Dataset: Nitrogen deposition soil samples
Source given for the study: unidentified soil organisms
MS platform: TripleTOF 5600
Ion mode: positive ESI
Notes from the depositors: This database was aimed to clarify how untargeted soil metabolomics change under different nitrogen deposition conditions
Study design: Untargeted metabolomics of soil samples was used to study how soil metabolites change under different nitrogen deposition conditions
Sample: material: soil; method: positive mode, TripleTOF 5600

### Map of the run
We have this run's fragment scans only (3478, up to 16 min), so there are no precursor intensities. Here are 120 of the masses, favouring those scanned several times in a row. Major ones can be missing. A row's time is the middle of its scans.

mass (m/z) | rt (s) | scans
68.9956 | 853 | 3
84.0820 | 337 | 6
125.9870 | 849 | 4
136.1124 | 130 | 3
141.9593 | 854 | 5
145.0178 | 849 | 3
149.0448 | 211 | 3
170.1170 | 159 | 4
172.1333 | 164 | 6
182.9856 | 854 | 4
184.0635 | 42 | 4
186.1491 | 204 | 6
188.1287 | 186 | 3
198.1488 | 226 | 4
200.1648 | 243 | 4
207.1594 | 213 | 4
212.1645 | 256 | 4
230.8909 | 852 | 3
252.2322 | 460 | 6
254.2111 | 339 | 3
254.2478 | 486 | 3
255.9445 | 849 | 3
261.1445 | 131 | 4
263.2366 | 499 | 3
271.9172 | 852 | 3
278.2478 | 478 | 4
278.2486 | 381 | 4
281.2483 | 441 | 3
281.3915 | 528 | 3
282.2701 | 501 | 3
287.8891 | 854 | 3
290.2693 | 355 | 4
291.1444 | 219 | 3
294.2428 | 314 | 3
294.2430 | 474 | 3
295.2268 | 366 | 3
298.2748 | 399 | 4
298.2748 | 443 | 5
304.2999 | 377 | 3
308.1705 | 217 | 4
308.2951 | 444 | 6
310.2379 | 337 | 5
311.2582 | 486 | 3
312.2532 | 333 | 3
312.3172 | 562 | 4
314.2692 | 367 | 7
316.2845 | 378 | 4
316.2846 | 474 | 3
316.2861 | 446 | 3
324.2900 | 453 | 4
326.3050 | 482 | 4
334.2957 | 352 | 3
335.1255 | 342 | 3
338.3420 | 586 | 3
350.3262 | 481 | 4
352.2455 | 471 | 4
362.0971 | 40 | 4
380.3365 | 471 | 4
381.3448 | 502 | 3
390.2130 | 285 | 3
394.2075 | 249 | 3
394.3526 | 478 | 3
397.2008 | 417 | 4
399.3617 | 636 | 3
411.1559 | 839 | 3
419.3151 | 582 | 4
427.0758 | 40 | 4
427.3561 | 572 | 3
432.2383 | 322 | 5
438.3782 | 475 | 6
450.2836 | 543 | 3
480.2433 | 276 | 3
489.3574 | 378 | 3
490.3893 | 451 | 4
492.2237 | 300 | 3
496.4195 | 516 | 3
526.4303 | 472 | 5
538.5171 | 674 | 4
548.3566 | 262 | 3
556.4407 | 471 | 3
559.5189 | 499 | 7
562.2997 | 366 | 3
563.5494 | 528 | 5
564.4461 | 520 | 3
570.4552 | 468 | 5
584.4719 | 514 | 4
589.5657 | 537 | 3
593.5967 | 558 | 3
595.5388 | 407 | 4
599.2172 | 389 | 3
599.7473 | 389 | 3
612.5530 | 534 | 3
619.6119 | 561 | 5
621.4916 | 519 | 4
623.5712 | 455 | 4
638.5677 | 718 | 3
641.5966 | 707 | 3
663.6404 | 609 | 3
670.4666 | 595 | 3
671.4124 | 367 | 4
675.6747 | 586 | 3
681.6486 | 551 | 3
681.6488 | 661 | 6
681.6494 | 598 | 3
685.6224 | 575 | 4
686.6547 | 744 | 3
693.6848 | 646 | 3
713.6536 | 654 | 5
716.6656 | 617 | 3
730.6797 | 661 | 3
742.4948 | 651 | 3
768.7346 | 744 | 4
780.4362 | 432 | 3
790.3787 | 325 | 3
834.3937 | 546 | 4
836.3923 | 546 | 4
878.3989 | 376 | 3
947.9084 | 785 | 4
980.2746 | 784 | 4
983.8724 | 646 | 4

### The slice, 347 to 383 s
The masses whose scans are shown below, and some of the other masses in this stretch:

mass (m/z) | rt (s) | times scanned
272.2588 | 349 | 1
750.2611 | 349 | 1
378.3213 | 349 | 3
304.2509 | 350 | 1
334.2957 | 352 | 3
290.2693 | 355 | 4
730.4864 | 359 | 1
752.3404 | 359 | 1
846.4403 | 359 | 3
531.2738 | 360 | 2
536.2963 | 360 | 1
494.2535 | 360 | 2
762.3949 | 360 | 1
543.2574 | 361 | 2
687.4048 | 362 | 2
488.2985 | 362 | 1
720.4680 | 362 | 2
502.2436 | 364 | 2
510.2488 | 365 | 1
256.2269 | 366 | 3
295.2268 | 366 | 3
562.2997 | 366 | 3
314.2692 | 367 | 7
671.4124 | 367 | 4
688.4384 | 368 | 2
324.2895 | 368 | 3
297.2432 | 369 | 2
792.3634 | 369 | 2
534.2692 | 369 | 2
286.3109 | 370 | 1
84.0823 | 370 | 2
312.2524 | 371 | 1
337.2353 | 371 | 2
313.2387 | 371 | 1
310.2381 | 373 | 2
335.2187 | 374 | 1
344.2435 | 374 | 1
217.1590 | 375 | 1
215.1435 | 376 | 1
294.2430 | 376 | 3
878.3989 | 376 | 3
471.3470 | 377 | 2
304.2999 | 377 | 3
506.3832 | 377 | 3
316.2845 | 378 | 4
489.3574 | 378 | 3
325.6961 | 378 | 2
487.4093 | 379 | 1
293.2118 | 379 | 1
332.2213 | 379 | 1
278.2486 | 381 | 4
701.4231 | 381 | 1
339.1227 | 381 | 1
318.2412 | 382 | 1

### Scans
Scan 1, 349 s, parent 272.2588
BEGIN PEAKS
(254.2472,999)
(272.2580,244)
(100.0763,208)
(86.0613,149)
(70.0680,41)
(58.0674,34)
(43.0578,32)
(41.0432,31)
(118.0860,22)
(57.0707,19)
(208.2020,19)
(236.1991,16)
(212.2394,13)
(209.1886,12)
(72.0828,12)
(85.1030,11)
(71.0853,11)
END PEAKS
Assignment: Ion formula C16H34NO2+; adduct and structure open. May be an in-source fragment.
Peak assignments: m/z 86.0613 C4H8NO+ | m/z 100.0763 C5H10NO+ | m/z 254.2472 C16H32NO+ (loss of H2O) | m/z 272.2580 precursor

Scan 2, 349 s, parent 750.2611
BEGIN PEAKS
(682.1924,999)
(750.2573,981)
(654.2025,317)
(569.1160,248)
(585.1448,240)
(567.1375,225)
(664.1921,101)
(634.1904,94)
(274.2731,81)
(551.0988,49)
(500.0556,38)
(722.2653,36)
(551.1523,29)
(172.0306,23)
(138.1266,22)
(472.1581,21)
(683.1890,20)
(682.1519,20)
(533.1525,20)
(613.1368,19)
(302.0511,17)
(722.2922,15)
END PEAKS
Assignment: Formula candidates: C35H44NO17+, score 0.23.

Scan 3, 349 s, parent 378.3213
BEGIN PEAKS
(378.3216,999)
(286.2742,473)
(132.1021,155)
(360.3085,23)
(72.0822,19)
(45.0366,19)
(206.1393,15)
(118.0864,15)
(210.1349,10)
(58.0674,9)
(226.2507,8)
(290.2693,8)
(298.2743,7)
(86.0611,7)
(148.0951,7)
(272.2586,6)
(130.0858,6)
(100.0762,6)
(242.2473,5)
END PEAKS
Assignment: Ion formula C20H44NO5+; adduct and structure open.
Peak assignments: m/z 72.0822 C4H10N+ | m/z 132.1021 C6H14NO2+ | m/z 286.2742 C17H36NO2+ (loss of C3H8O3) | m/z 360.3085 C20H42NO4+ (loss of H2O) | m/z 378.3216 precursor
Candidates for C20H44NO5 [M]+, with the chance of each: CCCCCCCCCCCC[N+](CCO)(CC(O)CO)CC(O)CO (in silico): 0.20 | not listed: 0.80

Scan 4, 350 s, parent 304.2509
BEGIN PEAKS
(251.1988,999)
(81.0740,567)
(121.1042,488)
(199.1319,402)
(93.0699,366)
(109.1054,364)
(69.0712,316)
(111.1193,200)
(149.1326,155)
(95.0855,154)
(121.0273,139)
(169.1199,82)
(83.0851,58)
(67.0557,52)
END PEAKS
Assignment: Tentative composition C16H34NO4+. This scan alone may not settle the call.

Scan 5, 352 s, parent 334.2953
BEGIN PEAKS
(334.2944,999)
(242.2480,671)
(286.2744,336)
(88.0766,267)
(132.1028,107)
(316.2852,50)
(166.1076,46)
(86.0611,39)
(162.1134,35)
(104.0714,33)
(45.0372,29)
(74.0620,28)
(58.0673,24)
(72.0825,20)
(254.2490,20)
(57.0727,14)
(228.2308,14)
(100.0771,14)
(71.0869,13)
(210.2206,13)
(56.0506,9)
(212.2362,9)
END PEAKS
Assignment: Ion C18H40NO4+, likely [M+H]+ of C18H39NO4; structure open. Class: Organonitrogen compounds.
Peak assignments: m/z 86.0611 C4H8NO+ | m/z 88.0766 C4H10NO+ | m/z 104.0714 C4H10NO2+ | m/z 132.1028 C6H14NO2+ | m/z 162.1134 C7H16NO3+ | m/z 166.1076 C6H16NO4+ | m/z 242.2480 C15H32NO+ (loss of C3H8O3) | m/z 286.2744 C17H36NO2+ (loss of CH4O2) | m/z 316.2852 C18H38NO3+ (loss of H2O) | m/z 334.2944 precursor
Candidates for C18H39NO4 [M+H]+, with the chance of each: CCCCCCCCCCCC[N+]([O-])(CCO)CCOCCO (in silico): 0.12 | 3-[2,3-dihydroxypropyl(dodecyl)amino]propane-1,2-diol, CCCCCCCCCCCCN(CC(O)CO)CC(O)CO: 0.11 | not listed: 0.77

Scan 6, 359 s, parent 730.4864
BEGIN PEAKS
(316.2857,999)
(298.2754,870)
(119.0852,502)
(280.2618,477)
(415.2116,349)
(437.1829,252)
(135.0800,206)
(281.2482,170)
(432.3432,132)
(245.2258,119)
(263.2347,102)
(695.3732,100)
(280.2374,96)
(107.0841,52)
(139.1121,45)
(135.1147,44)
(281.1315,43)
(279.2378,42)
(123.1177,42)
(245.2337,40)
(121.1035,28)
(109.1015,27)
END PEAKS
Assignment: Formula candidates: C42H68NO9+, score 0.21.

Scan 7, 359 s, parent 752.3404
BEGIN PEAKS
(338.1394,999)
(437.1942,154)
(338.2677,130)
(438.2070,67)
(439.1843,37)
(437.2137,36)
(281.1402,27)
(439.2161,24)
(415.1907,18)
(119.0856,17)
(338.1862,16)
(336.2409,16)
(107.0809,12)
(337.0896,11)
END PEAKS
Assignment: Formula candidates: C44H50NO10+, score 0.08.

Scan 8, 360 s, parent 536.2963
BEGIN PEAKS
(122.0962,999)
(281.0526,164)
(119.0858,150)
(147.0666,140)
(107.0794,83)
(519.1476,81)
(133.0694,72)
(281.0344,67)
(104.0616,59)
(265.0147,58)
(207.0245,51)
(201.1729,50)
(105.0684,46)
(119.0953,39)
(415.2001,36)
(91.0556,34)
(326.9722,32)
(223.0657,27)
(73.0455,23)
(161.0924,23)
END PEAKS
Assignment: Tentative composition C30H43NNaO6+. Another ion of the same compound would help confirm this.
Peak assignments: m/z 119.0858 C9H11+ | m/z 122.0962 C8H12N+ | m/z 147.0666 C6H11O4+

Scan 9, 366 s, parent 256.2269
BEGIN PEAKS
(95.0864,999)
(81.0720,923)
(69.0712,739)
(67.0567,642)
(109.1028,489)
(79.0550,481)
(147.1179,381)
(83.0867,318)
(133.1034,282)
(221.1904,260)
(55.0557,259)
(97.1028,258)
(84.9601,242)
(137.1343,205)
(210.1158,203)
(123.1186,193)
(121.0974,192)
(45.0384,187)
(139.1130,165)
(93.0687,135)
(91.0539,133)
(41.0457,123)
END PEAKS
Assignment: Ion formula C15H30NO2+; adduct and structure open.
Peak assignments: m/z 55.0557 C4H7+ | m/z 69.0712 C5H9+ | m/z 79.0550 C6H7+ | m/z 83.0867 C6H11+ | m/z 91.0539 C7H7+ | m/z 93.0687 C7H9+ | m/z 95.0864 C7H11+ | m/z 97.1028 C7H13+ | m/z 109.1028 C8H13+ | m/z 123.1186 C9H15+ | m/z 139.1130 C9H15O+ | m/z 221.1904 C15H25O+ (loss of H2O + NH3)

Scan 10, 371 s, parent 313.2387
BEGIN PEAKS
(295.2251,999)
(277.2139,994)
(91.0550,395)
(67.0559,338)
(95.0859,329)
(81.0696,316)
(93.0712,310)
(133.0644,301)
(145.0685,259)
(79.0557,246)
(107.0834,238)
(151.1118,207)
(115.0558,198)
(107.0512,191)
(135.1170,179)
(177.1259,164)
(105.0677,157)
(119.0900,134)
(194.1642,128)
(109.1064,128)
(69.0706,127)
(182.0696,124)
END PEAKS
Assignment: Tentative composition C18H33O4+.
Peak assignments: m/z 67.0559 C5H7+ | m/z 69.0706 C5H9+ | m/z 79.0557 C6H7+ | m/z 81.0696 C6H9+ | m/z 91.0550 C7H7+ | m/z 93.0712 C7H9+ | m/z 95.0859 C7H11+ | m/z 115.0558 C9H7+ | m/z 133.0644 C9H9O+ | m/z 135.1170 C10H15+ | m/z 151.1118 C10H15O+ | m/z 277.2139 C18H29O2+ (loss of 2 H2O) | m/z 295.2251 C18H31O3+ (loss of H2O)

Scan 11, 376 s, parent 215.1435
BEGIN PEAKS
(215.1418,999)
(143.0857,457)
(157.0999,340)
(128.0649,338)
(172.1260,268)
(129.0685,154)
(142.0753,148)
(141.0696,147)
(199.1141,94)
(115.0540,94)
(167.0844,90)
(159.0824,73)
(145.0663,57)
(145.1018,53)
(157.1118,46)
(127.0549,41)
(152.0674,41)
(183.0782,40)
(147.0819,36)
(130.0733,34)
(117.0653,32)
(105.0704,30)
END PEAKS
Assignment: Ion formula C15H19O+; adduct and structure open.
Peak assignments: m/z 105.0704 C8H9+ | m/z 115.0540 C9H7+ | m/z 127.0549 C10H7+ (loss of C5H12O) | m/z 141.0696 C11H9+ (loss of C4H10O) | m/z 143.0857 C11H11+ (loss of C4H8O) | m/z 145.0663 C10H9O+ (loss of C5H10) | m/z 145.1018 C11H13+ (loss of C4H6O) | m/z 147.0819 C10H11O+ (loss of C5H8) | m/z 157.0999 C12H13+ (loss of C3H6O) | m/z 167.0844 C13H11+ | m/z 215.1418 precursor

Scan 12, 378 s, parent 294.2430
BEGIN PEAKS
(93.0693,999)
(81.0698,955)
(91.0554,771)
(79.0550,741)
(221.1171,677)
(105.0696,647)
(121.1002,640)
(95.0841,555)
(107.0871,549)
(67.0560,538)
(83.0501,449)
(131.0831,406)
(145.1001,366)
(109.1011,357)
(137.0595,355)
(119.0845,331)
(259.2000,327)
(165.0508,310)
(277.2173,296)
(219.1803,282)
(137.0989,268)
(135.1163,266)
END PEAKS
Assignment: Ion formula C18H32NO2+; adduct and structure open.
Peak assignments: m/z 67.0560 C5H7+ | m/z 79.0550 C6H7+ | m/z 81.0698 C6H9+ | m/z 83.0501 C5H7O+ | m/z 91.0554 C7H7+ | m/z 93.0693 C7H9+ | m/z 95.0841 C7H11+ | m/z 105.0696 C8H9+ | m/z 107.0871 C8H11+ | m/z 109.1011 C8H13+ | m/z 119.0845 C9H11+ | m/z 121.1002 C9H13+ | m/z 135.1163 C10H15+ | m/z 137.0595 C8H9O2+ | m/z 145.1001 C11H13+ | m/z 277.2173 C18H29O2+ (loss of NH3)

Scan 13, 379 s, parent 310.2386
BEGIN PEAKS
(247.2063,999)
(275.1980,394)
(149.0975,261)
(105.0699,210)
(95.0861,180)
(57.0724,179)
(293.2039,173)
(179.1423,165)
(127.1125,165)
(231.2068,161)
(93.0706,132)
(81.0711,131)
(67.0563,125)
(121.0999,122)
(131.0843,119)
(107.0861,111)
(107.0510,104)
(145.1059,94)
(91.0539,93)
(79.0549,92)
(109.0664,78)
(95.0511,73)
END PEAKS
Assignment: Ion formula C18H32NO3+; adduct and structure open.
Peak assignments: m/z 79.0549 C6H7+ | m/z 81.0711 C6H9+ | m/z 91.0539 C7H7+ | m/z 93.0706 C7H9+ | m/z 95.0861 C7H11+ | m/z 105.0699 C8H9+ | m/z 107.0861 C8H11+ | m/z 109.0664 C7H9O+ | m/z 121.0999 C9H13+ | m/z 127.1125 C8H15O+ | m/z 131.0843 C10H11+ | m/z 149.0975 C10H13O+ | m/z 179.1423 C12H19O+ | m/z 247.2063 C17H27O+ (loss of CH5NO2) | m/z 275.1980 C18H27O2+ (loss of H2O + NH3)

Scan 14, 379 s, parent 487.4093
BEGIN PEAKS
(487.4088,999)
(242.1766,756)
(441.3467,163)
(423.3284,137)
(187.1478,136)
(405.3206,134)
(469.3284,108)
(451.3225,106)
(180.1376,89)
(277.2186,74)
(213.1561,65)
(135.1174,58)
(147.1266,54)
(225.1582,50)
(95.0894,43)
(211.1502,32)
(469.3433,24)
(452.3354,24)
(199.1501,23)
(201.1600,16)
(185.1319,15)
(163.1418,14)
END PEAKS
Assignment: Small ions: 135.1174 C10H15+. Formula candidates: C27H55N2O5+, score 0.23.

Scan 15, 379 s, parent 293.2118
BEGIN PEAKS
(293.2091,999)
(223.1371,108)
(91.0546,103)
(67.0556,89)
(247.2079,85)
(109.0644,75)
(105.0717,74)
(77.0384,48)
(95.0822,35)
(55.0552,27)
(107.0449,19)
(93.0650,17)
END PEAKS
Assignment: Tentative composition C18H29O3+.
Peak assignments: m/z 55.0552 C4H7+ | m/z 67.0556 C5H7+ | m/z 77.0384 C6H5+ | m/z 91.0546 C7H7+ | m/z 109.0644 C7H9O+ | m/z 247.2079 C17H27O+ (loss of CH2O2) | m/z 293.2091 precursor

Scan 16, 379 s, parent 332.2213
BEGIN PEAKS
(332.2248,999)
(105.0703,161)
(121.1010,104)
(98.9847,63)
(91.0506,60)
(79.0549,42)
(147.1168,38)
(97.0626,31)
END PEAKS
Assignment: Small ions: 105.0703 C8H9+, 79.0549 C6H7+.

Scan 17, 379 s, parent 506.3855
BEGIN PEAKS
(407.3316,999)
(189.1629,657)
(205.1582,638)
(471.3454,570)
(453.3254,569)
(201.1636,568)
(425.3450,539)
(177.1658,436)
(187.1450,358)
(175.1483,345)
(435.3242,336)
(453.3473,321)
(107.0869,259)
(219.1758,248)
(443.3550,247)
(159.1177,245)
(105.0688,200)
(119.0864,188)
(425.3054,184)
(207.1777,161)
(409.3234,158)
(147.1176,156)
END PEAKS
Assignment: Ion formula C30H52NO5+; adduct and structure open. Class: Prenol lipids.
Peak assignments: m/z 105.0688 C8H9+ | m/z 107.0869 C8H11+ | m/z 119.0864 C9H11+ | m/z 147.1176 C11H15+ | m/z 159.1177 C12H15+ | m/z 175.1483 C13H19+ | m/z 177.1658 C13H21+ | m/z 189.1629 C14H21+ | m/z 201.1636 C15H21+ | m/z 205.1582 C14H21O+ | m/z 219.1758 C15H23O+ | m/z 407.3316 C29H43O+ | m/z 425.3054 C28H41O3+ | m/z 425.3450 C29H45O2+ | m/z 435.3242 C30H43O2+ | m/z 443.3550 C29H47O3+ (loss of CH5NO2) | m/z 471.3454 C30H47O4+ (loss of H2O + NH3)

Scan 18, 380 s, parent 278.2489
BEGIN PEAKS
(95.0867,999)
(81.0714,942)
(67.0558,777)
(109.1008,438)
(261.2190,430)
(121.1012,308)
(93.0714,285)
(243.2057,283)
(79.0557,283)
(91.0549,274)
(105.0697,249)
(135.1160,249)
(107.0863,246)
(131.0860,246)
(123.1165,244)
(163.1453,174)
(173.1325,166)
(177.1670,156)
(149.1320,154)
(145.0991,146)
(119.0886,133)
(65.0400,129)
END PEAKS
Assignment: Ion formula C18H32NO+; adduct and structure open.
Peak assignments: m/z 65.0400 C5H5+ | m/z 67.0558 C5H7+ | m/z 79.0557 C6H7+ | m/z 81.0714 C6H9+ | m/z 91.0549 C7H7+ | m/z 93.0714 C7H9+ | m/z 95.0867 C7H11+ | m/z 105.0697 C8H9+ | m/z 107.0863 C8H11+ | m/z 109.1008 C8H13+ | m/z 121.1012 C9H13+ | m/z 123.1165 C9H15+ | m/z 131.0860 C10H11+ | m/z 135.1160 C10H15+ | m/z 149.1320 C11H17+ | m/z 261.2190 C18H29O+ (loss of NH3)

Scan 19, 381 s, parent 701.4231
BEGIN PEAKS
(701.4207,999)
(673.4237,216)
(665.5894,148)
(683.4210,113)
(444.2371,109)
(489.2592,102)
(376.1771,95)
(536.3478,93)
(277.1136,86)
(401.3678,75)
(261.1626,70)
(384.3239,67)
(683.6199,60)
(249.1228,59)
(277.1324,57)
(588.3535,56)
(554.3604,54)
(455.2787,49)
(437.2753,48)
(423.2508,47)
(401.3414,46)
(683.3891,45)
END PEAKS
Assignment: Losses from the precursor: CO to 673.4237.

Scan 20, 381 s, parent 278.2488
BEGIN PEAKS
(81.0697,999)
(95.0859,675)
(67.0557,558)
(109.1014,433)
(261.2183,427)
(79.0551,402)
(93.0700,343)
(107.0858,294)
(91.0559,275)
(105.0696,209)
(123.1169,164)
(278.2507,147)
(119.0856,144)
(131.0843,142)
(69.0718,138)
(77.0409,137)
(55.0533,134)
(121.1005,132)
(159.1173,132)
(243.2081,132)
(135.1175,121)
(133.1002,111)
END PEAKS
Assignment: Ion formula C18H32NO+; adduct and structure open.
Peak assignments: m/z 55.0533 C4H7+ | m/z 67.0557 C5H7+ | m/z 79.0551 C6H7+ | m/z 81.0697 C6H9+ | m/z 91.0559 C7H7+ | m/z 93.0700 C7H9+ | m/z 95.0859 C7H11+ | m/z 105.0696 C8H9+ | m/z 107.0858 C8H11+ | m/z 109.1014 C8H13+ | m/z 119.0856 C9H11+ | m/z 121.1005 C9H13+ | m/z 123.1169 C9H15+ | m/z 131.0843 C10H11+ | m/z 133.1002 C10H13+ | m/z 135.1175 C10H15+ | m/z 278.2507 precursor

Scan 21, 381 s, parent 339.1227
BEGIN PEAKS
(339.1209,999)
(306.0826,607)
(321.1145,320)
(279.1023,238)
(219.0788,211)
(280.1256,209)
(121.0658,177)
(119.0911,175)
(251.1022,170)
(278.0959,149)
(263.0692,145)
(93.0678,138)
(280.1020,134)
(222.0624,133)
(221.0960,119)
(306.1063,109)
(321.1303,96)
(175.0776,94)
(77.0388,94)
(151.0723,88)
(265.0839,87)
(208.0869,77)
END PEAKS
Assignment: Ion C20H19O5+, likely [M+H]+ of C20H18O5; structure open.

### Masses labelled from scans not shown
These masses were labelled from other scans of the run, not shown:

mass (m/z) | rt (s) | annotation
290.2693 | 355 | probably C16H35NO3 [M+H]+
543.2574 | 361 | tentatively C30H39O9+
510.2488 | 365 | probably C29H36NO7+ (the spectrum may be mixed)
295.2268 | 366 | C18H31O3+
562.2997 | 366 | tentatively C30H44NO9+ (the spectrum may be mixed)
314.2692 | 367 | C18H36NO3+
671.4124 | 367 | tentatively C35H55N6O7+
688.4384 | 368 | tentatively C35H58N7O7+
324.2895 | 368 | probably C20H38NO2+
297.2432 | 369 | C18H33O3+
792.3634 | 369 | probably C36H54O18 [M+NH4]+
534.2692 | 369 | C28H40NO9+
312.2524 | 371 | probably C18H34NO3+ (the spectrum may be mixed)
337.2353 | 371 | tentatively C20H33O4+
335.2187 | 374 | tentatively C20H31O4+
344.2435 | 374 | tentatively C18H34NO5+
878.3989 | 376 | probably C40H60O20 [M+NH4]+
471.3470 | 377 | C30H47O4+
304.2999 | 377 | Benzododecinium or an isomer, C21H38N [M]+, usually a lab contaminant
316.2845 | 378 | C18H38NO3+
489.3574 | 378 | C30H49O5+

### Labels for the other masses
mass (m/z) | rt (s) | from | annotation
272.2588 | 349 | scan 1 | C16H34NO2+
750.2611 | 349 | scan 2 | unassigned
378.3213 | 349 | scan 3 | C20H44NO5+
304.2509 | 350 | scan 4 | tentatively C16H34NO4+
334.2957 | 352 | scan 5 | probably C18H39NO4 [M+H]+
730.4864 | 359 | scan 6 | unassigned
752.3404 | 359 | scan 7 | unassigned
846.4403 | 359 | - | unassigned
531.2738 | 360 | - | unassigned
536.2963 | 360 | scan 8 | tentatively C30H43NNaO6+
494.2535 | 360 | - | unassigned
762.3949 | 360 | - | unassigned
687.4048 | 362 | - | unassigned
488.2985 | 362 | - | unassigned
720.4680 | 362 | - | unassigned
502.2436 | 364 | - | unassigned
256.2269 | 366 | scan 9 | C15H30NO2+
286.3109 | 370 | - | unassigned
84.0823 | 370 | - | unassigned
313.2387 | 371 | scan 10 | tentatively C18H33O4+
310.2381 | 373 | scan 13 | C18H32NO3+
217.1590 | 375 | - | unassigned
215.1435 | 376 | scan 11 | C15H19O+
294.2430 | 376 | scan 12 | C18H32NO2+
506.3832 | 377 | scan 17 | C30H52NO5+
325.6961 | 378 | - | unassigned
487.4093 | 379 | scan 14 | unassigned
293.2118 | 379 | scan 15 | tentatively C18H29O3+
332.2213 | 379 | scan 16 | unassigned
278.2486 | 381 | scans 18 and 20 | C18H32NO+
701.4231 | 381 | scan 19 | unassigned
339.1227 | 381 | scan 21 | probably C20H18O5 [M+H]+
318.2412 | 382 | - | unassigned